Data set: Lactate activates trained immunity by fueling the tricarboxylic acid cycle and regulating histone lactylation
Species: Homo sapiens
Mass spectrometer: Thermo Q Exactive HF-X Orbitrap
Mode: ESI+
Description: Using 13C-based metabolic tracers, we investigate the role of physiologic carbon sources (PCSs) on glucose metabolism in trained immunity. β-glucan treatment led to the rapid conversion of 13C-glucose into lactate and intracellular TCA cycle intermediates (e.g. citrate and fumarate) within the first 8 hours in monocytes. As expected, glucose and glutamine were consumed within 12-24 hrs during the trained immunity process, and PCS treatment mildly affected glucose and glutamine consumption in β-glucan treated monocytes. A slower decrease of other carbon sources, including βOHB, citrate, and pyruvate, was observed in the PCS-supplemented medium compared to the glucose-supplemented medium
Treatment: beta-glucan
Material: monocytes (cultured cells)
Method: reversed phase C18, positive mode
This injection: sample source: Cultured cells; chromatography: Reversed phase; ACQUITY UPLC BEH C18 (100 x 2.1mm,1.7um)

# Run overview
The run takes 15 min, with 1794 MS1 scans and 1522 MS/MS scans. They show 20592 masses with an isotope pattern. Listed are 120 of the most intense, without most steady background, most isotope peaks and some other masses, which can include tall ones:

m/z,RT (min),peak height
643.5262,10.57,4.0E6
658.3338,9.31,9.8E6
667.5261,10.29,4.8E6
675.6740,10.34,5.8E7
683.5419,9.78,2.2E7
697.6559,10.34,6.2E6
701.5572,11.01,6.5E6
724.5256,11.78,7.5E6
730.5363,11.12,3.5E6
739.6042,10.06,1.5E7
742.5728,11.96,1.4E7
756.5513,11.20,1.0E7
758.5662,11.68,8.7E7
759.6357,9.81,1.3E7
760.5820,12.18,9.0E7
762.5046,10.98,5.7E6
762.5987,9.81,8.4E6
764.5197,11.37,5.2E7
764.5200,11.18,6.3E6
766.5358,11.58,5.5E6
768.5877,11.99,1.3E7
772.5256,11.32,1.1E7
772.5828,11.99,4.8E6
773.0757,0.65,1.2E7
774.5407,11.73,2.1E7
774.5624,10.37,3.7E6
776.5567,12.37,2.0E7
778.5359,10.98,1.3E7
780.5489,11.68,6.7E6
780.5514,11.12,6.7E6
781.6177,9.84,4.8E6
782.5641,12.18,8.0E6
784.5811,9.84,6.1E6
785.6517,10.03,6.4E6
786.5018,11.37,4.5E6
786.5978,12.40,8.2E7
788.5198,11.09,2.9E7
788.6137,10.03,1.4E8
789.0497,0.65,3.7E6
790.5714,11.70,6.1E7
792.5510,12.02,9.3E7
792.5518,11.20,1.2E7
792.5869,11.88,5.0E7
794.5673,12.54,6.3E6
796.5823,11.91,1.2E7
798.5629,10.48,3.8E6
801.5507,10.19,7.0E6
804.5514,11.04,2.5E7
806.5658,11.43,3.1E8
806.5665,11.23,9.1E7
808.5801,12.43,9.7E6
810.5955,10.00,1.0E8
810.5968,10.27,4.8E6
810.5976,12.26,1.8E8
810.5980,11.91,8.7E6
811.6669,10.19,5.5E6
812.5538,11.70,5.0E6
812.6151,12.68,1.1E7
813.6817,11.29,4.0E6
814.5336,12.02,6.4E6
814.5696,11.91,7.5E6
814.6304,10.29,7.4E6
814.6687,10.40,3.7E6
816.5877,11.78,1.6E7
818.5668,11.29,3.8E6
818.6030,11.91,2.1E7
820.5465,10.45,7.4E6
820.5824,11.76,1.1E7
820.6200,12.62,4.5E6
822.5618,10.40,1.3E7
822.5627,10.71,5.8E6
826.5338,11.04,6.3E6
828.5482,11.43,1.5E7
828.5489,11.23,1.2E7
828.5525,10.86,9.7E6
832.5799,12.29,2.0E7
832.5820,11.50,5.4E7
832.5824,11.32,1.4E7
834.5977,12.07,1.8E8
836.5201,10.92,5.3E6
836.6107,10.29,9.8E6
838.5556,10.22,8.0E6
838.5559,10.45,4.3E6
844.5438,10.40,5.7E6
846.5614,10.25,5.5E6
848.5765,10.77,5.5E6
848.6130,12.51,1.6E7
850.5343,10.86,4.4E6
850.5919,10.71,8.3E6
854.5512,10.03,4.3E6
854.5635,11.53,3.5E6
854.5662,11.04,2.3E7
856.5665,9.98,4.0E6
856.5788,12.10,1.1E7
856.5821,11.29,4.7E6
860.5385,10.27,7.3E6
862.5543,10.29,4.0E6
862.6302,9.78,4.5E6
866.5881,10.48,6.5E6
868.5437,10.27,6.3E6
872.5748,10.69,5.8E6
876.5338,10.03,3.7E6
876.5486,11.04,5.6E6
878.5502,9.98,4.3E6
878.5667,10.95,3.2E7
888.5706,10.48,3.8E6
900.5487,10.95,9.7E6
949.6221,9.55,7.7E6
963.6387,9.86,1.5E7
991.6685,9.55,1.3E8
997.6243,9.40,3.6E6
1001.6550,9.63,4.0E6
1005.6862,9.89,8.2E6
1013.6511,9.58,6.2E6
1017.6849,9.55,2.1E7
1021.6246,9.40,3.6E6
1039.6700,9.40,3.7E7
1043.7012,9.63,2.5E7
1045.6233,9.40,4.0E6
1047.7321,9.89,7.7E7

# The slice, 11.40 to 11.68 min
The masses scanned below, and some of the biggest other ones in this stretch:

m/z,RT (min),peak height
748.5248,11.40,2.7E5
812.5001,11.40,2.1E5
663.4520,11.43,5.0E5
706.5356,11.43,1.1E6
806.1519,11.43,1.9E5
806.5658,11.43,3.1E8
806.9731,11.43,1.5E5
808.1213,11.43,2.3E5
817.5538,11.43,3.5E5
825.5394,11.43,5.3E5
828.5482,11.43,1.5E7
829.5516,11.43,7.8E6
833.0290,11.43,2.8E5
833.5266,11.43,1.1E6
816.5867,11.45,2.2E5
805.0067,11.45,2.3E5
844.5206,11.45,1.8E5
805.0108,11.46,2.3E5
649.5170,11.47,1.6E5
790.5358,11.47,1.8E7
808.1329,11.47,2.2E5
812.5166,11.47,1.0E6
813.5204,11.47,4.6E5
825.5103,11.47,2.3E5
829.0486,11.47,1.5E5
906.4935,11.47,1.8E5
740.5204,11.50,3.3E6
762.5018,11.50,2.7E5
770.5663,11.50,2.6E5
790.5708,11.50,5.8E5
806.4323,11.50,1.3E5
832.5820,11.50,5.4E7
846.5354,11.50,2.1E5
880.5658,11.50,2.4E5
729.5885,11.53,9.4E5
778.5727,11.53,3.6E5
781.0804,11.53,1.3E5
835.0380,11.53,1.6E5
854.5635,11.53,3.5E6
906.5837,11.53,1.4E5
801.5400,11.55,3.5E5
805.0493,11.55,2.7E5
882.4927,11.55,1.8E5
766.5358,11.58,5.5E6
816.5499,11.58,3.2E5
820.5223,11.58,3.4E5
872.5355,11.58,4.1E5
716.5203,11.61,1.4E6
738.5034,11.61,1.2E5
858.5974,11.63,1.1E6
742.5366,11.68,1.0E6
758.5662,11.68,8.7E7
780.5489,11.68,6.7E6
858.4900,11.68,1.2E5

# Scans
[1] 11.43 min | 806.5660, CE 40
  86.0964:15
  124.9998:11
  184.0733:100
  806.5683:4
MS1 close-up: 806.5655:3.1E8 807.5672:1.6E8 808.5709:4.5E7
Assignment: Fragments are those of a phosphatidylcholine. Mass fits PC 38:6, C46H80NO8P, as [M+H]+.
Fragment ions:
  86.0964 C5H12N+
  806.5683 C46H81NO8P+ (precursor)

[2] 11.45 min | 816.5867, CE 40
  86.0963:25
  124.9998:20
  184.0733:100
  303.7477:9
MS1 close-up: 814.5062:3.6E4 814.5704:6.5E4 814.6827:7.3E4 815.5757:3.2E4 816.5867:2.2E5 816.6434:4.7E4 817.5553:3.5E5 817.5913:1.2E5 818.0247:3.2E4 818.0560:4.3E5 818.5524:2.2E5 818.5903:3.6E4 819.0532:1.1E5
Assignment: Tentative composition C46H84NNaO7P+.
Fragment ions:
  86.0963 C5H12N+

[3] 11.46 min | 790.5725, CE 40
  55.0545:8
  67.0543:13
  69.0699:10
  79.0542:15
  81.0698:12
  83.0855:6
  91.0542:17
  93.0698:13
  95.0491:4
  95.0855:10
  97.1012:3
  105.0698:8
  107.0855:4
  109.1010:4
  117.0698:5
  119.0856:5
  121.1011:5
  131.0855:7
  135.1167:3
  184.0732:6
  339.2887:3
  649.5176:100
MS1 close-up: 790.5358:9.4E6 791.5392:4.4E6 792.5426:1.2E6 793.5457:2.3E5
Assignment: Ion formula C46H81NO7P+; adduct and structure open. This scan alone may not settle the call. The spectrum may be mixed.
Fragment ions:
  55.0545 C4H7+
  67.0543 C5H7+
  69.0699 C5H9+
  79.0542 C6H7+
  81.0698 C6H9+
  83.0855 C6H11+
  91.0542 C7H7+
  93.0698 C7H9+
  95.0491 C6H7O+
  95.0855 C7H11+
  105.0698 C8H9+
  107.0855 C8H11+
  109.1010 C8H13+
  117.0698 C9H9+
  119.0856 C9H11+
  121.1011 C9H13+
  131.0855 C10H11+

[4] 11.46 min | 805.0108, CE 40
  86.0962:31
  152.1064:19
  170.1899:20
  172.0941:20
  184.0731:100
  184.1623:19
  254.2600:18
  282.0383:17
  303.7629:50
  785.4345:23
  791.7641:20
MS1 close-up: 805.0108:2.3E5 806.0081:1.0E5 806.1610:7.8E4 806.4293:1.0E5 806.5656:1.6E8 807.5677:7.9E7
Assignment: By mass alone: 170.1899 C11H24N+, 86.0962 C5H12N+. No confident formula. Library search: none.

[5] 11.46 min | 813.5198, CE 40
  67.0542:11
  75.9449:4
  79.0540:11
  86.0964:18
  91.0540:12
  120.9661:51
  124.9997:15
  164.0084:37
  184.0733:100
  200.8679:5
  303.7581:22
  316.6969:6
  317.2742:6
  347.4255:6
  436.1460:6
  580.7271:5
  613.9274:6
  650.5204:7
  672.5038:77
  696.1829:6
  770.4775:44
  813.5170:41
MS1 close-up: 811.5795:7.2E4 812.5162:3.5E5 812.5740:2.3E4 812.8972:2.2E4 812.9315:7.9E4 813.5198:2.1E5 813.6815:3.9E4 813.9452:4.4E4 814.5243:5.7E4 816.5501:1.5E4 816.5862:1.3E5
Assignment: Tentative composition C45H76NNaO8P+. The selected precursor is its M+1 isotope peak.

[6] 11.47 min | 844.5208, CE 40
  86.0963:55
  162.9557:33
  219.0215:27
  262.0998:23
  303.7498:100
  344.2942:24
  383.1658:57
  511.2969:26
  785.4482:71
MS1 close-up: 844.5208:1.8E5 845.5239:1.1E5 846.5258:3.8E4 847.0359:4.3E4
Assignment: Elutes with scan 1, and the two masses fit one molecule, C46H80NO8P, as [M+H]+ there and [M+K]+ here. The ion is then C46H80KNO8P+.
Fragment ions:
  86.0963 C5H12N+
  162.9557 C2H5KO4P+
  344.2942 C23H38NO+
  383.1658 C26H23O3+
  785.4482 C43H71KO8P+ loss of C3H9N

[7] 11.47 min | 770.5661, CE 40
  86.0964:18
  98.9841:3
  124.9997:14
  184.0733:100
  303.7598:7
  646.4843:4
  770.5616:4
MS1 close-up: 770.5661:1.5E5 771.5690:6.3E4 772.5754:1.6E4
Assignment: Ion formula C43H81NO8P+; adduct and structure open.
Fragment ions:
  86.0964 C5H12N+
  770.5616 C43H81NO8P+ (precursor)

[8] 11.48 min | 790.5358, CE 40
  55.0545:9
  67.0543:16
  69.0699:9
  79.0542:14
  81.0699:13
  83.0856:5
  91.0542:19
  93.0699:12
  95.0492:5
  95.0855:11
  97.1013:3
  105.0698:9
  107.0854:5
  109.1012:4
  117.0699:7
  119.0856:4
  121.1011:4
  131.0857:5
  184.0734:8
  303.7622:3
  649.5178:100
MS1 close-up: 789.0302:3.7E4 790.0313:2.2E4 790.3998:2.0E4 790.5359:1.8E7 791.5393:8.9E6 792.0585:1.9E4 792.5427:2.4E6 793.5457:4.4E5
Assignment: Ion formula C45H77NO8P+; adduct and structure open. Class: Glycerophospholipids.
Fragment ions:
  55.0545 C4H7+
  67.0543 C5H7+
  69.0699 C5H9+
  79.0542 C6H7+
  81.0699 C6H9+
  83.0856 C6H11+
  91.0542 C7H7+
  93.0699 C7H9+
  95.0492 C6H7O+
  95.0855 C7H11+
  105.0698 C8H9+
  107.0854 C8H11+
  109.1012 C8H13+
  117.0699 C9H9+
  131.0857 C10H11+
  649.5178 C43H69O4+

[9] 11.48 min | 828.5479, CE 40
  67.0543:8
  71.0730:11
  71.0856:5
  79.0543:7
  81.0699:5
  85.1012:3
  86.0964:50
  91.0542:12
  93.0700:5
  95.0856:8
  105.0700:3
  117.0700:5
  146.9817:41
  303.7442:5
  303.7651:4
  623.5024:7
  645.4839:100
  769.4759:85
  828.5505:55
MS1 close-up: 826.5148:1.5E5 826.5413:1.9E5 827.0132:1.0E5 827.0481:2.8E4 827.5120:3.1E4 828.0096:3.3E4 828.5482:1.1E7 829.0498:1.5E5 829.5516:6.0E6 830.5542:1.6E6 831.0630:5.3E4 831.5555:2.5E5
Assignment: Comes out with scan 1, and the two masses fit one molecule, C46H80NO8P, as [M+H]+ there and [M+Na]+ here. The ion is then C46H80NNaO8P+.
Fragment ions:
  67.0543 C5H7+
  71.0856 C5H11+
  79.0543 C6H7+
  81.0699 C6H9+
  86.0964 C5H12N+
  91.0542 C7H7+
  93.0700 C7H9+
  95.0856 C7H11+
  117.0700 C9H9+
  146.9817 C2H5NaO4P+
  769.4759 C43H71NaO8P+ loss of C3H9N
  828.5505 C46H80NNaO8P+ (precursor)

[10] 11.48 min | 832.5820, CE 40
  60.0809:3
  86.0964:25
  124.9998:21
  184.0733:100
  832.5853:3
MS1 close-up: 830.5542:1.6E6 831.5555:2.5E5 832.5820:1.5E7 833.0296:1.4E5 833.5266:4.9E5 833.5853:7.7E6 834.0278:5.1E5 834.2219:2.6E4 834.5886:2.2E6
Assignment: Level 3: PC 40:7 | C48H82NO8P | [M+H]+.
Fragment ions:
  86.0964 C5H12N+
  832.5853 C48H83NO8P+ (precursor)

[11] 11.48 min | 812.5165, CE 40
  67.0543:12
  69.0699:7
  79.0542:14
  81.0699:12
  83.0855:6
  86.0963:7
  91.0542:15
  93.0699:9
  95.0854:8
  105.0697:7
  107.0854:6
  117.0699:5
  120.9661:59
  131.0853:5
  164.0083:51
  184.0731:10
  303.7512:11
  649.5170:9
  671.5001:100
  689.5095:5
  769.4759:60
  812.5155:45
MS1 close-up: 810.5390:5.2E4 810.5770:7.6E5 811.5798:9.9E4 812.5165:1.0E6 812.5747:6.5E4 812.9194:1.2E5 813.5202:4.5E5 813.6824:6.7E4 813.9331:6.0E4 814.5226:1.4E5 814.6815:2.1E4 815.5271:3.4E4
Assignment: Tentative composition C45H76NNaO8P+.
Fragment ions:
  67.0543 C5H7+
  69.0699 C5H9+
  79.0542 C6H7+
  81.0699 C6H9+
  83.0855 C6H11+
  86.0963 C5H12N+
  91.0542 C7H7+
  93.0699 C7H9+
  95.0854 C7H11+
  105.0697 C8H9+
  107.0854 C8H11+
  117.0699 C9H9+
  131.0853 C10H11+
  164.0083 C2H8NNaO4P+
  671.5001 C43H68NaO4+
  769.4759 C43H71NaO8P+ loss of C2H5N
  812.5155 C45H76NNaO8P+ (precursor)

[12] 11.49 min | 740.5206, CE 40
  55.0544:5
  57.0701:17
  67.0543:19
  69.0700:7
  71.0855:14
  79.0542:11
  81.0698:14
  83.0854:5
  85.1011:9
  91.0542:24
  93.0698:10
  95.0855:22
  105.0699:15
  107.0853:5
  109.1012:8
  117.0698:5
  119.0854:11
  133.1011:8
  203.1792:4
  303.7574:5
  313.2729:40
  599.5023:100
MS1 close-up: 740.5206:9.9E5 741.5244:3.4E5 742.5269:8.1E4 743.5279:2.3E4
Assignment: Lipid: PE 36:4 (C41H74NO8P, [M+H]+). Sum composition; the individual chains are not resolved.
Fragment ions:
  55.0544 C4H7+
  57.0701 C4H9+
  67.0543 C5H7+
  69.0700 C5H9+
  71.0855 C5H11+
  79.0542 C6H7+
  81.0698 C6H9+
  83.0854 C6H11+
  85.1011 C6H13+
  91.0542 C7H7+
  93.0698 C7H9+
  95.0855 C7H11+
  105.0699 C8H9+
  107.0853 C8H11+
  109.1012 C8H13+
  117.0698 C9H9+
  119.0854 C9H11+
  133.1011 C10H13+
  203.1792 C15H23+
  313.2729 C19H37O3+
  599.5023 C39H67O4+

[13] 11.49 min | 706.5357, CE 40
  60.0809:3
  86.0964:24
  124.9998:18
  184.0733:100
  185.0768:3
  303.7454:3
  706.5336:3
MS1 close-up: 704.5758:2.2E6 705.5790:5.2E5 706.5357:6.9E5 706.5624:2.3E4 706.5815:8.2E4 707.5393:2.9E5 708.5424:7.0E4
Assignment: Lipid: PC 30:0 (C38H76NO8P, [M+H]+). Sum composition; the individual chains are not resolved.
Fragment ions:
  86.0964 C5H12N+
  706.5336 C38H77NO8P+ (precursor)

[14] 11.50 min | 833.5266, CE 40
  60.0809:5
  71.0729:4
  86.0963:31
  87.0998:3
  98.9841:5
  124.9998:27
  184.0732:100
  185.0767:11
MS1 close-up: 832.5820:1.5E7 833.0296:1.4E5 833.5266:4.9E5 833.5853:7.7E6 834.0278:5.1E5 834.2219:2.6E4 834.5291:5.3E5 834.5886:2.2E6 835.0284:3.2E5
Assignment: Reads as multiply charged ion. Another ion of the same compound would help confirm this. The spectrum may be mixed.

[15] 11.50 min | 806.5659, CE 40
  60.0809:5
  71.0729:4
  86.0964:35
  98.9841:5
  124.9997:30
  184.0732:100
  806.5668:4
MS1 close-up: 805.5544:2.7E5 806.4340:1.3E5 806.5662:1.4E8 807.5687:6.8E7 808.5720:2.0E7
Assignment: Fragments are those of a phosphatidylcholine. Mass fits PC 38:6, C46H80NO8P, as [M+H]+.
Fragment ions:
  60.0809 C3H10N+
  86.0964 C5H12N+
  98.9841 H4O4P+
  806.5668 C46H81NO8P+ (precursor)

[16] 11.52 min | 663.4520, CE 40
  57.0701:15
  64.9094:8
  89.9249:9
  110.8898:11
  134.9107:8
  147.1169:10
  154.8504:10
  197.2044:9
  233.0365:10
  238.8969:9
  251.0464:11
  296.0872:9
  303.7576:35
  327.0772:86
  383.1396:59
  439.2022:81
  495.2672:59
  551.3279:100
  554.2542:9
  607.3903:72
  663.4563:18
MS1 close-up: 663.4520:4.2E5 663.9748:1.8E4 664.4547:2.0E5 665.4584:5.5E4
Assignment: Mass differences fit C4H8 to 607.3903. Formula candidates: C42H64O4P+ 0.55. If right, neutral C42H63O4P, [M+H]+. Under C42H64O4P+: peaks explained: 607.3903 C38H56O4P+, 551.3279 C34H48O4P+, 495.2672 C30H40O4P+, 439.2022 C26H32O4P+, 383.1396 C22H24O4P+, 327.0772 C18H16O4P+, 251.0464 C12H12O4P+, 233.0365 C12H10O3P+, 147.1169 C11H15+, 57.0701 C4H9+. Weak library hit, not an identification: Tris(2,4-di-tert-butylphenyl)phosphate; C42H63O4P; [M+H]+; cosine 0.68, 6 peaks.

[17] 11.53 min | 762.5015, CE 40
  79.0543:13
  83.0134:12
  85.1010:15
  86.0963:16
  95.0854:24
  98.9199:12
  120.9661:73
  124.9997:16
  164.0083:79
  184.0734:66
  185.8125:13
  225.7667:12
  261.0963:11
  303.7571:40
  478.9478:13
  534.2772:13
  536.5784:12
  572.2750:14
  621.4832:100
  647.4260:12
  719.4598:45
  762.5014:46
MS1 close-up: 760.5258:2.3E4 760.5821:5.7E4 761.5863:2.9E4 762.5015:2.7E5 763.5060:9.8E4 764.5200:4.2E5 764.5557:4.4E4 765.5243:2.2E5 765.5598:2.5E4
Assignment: Comes out with scan 12, and together they fit one molecule, C41H74NO8P, as [M+H]+ there and [M+Na]+ here. So this ion is probably C41H74NNaO8P+.
Fragment ions:
  79.0543 C6H7+
  83.0134 C4H3O2+
  85.1010 C6H13+
  86.0963 C5H12N+
  95.0854 C7H11+
  164.0083 C2H8NNaO4P+
  621.4832 C39H66NaO4+
  719.4598 C39H69NaO8P+ loss of C2H5N
  762.5014 C41H74NNaO8P+ (precursor)

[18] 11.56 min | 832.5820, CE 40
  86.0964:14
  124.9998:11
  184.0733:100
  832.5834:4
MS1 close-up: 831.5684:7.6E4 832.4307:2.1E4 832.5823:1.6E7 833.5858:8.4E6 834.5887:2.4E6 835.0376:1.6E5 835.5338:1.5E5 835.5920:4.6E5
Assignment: phosphatidylcholine; PC 40:7; C48H82NO8P; [M+H]+.
Fragment ions:
  86.0964 C5H12N+
  832.5834 C48H83NO8P+ (precursor)

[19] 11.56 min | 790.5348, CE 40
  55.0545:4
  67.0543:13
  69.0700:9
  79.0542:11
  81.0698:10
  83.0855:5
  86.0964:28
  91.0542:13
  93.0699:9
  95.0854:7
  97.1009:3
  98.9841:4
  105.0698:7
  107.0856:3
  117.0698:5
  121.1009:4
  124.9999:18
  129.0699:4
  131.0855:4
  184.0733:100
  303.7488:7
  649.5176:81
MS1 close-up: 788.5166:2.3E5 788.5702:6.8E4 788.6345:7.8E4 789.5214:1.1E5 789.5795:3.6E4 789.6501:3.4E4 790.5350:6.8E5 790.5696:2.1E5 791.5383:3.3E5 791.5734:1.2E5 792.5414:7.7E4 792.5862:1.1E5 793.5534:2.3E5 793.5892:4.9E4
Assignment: Ion formula C45H77NO8P+; adduct and structure open. Class: Glycerophospholipids.
Fragment ions:
  67.0543 C5H7+
  69.0700 C5H9+
  79.0542 C6H7+
  81.0698 C6H9+
  83.0855 C6H11+
  86.0964 C5H12N+
  91.0542 C7H7+
  93.0699 C7H9+
  95.0854 C7H11+
  98.9841 H4O4P+
  105.0698 C8H9+
  117.0698 C9H9+

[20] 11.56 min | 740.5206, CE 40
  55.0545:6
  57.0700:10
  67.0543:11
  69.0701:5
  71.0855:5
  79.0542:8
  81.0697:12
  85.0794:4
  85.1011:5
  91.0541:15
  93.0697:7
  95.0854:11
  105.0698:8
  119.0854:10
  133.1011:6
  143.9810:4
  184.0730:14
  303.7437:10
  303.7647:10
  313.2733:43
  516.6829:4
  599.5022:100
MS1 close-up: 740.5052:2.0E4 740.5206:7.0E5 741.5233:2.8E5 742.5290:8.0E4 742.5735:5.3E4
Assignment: Ion formula C41H75NO8P+; adduct and structure open.
Fragment ions:
  55.0545 C4H7+
  57.0700 C4H9+
  67.0543 C5H7+
  69.0701 C5H9+
  71.0855 C5H11+
  79.0542 C6H7+
  81.0697 C6H9+
  85.1011 C6H13+
  91.0541 C7H7+
  93.0697 C7H9+
  95.0854 C7H11+
  105.0698 C8H9+
  119.0854 C9H11+
  133.1011 C10H13+
  313.2733 C19H37O3+
  599.5022 C39H67O4+

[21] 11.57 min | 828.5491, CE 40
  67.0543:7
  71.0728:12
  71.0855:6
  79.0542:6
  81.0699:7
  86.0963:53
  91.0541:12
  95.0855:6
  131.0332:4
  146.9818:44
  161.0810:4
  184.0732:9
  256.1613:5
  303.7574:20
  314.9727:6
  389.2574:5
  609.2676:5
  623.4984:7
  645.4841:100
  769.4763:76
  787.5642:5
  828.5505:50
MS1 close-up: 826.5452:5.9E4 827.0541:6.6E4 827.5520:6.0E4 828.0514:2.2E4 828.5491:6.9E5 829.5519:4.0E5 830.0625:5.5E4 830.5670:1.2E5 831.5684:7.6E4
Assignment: Comes out with scan 1, and the two masses fit one molecule, C46H80NO8P, as [M+H]+ there and [M+Na]+ here. So this ion is probably C46H80NNaO8P+.
Fragment ions:
  67.0543 C5H7+
  71.0855 C5H11+
  79.0542 C6H7+
  81.0699 C6H9+
  86.0963 C5H12N+
  91.0541 C7H7+
  95.0855 C7H11+
  131.0332 C5H7O4+
  146.9818 C2H5NaO4P+
  161.0810 C7H13O4+
  769.4763 C43H71NaO8P+ loss of C3H9N
  828.5505 C46H80NNaO8P+ (precursor)

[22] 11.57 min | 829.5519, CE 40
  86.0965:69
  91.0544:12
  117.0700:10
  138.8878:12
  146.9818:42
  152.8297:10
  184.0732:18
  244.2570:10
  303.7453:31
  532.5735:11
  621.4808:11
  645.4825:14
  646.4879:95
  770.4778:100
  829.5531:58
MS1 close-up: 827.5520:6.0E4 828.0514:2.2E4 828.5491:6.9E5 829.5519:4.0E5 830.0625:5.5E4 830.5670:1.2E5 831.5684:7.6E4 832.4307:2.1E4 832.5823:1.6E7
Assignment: Tentative composition C46H80NNaO8P+. Class: Glycerophospholipids. The selected precursor is its M+1 isotope peak.

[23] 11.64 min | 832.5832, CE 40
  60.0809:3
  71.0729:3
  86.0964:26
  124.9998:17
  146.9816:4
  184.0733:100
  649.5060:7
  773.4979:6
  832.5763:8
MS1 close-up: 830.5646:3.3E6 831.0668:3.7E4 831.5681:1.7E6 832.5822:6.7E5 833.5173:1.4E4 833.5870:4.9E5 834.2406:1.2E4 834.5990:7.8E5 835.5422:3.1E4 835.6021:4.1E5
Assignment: Lipid PC 40:7 (C48H82NO8P, [M+H]+); chains and positions are not fixed.
Fragment ions:
  86.0964 C5H12N+
  832.5763 C48H83NO8P+ (precursor)

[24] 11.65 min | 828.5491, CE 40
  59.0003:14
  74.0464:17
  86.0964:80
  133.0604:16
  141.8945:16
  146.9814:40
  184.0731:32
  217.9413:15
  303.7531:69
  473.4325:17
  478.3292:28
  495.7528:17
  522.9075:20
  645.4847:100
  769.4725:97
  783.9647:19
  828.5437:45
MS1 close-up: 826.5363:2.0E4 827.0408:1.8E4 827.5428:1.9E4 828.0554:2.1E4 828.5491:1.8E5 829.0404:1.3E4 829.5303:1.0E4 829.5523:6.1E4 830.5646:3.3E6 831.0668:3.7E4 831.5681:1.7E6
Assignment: This mass peaks at the same time as that of scan 1, and together they fit one molecule, C46H80NO8P, as [M+H]+ there and [M+Na]+ here. That would make the ion C46H80NNaO8P+.
Fragment ions:
  86.0964 C5H12N+
  146.9814 C2H5NaO4P+
  473.4325 C30H58NaO2+
  828.5437 C46H80NNaO8P+ (precursor)

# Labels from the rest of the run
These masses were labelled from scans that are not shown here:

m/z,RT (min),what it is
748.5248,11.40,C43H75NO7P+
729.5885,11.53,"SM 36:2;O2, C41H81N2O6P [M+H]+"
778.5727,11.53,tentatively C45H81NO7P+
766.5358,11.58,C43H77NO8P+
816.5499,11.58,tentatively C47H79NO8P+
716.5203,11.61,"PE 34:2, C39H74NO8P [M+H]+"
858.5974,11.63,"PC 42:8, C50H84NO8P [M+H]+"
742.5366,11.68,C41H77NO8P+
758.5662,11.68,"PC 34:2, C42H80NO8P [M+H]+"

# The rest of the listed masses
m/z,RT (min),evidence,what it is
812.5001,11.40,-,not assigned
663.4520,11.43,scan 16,not assigned
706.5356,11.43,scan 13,"PC 30:0, C38H76NO8P [M+H]+"
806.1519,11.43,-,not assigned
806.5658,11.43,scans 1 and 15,"PC 38:6, C46H80NO8P [M+H]+"
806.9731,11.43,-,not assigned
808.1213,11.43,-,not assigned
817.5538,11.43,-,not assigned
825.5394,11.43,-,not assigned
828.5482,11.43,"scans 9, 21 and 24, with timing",probably [M+Na]+ of the molecule that gives 806.5658 (PC 38:6)
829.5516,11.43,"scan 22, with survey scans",probably an isotope peak of 828.5482
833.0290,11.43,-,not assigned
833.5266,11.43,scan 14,probably a multiply charged ion
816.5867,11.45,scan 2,tentatively C46H84NNaO7P+
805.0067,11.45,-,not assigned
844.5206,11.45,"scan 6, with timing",probably [M+K]+ of the molecule that gives 806.5658 (PC 38:6)
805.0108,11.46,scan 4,not assigned
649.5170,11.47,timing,probably an in-source fragment of the molecule that gives 790.5358 (C45H77NO8P+)
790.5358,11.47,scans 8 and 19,C45H77NO8P+
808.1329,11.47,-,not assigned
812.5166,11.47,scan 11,tentatively C45H76NNaO8P+
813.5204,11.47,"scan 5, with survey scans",probably an isotope peak of 812.5166
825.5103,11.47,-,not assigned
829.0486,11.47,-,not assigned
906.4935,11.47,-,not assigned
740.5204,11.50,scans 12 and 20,"PE 36:4, C41H74NO8P [M+H]+"
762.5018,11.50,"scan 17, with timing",probably [M+Na]+ of the molecule that gives 740.5204 (PE 36:4)
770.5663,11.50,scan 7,C43H81NO8P+
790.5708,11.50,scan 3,probably C46H81NO7P+ (the spectrum may be mixed)
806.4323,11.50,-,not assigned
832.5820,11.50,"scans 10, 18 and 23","PC 40:7, C48H82NO8P [M+H]+"
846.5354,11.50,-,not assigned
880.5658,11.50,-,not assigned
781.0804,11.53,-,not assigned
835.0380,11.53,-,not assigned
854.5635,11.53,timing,probably [M+Na]+ of the molecule that gives 832.5820 (PC 40:7)
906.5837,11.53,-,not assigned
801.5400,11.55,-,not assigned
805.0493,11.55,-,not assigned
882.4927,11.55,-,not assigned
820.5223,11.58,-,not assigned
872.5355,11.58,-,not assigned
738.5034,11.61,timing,probably [M+Na]+ of the molecule that gives 716.5203 (PE 34:2)
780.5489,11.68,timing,probably [M+Na]+ of the molecule that gives 758.5662 (PC 34:2)
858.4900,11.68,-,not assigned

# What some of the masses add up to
- At 11.43 min, 3 masses probably come from one molecule, PC 38:6 (C46H80NO8P): 806.5658 [M+H]+, 828.5482 [M+Na]+ and 844.5206 [M+K]+.
- At 11.50 min, 2 masses probably come from one molecule, PC 40:7 (C48H82NO8P): 832.5820 [M+H]+ and 854.5635 [M+Na]+.
- At 11.50 min, 2 masses probably come from one molecule, PE 36:4 (C41H74NO8P): 740.5204 [M+H]+ and 762.5018 [M+Na]+.
- At 11.61 min, 2 masses probably come from one molecule, PE 34:2 (C39H74NO8P): 716.5203 [M+H]+ and 738.5034 [M+Na]+.
- At 11.68 min, 2 masses probably come from one molecule, PC 34:2 (C42H80NO8P): 758.5662 [M+H]+ and 780.5489 [M+Na]+.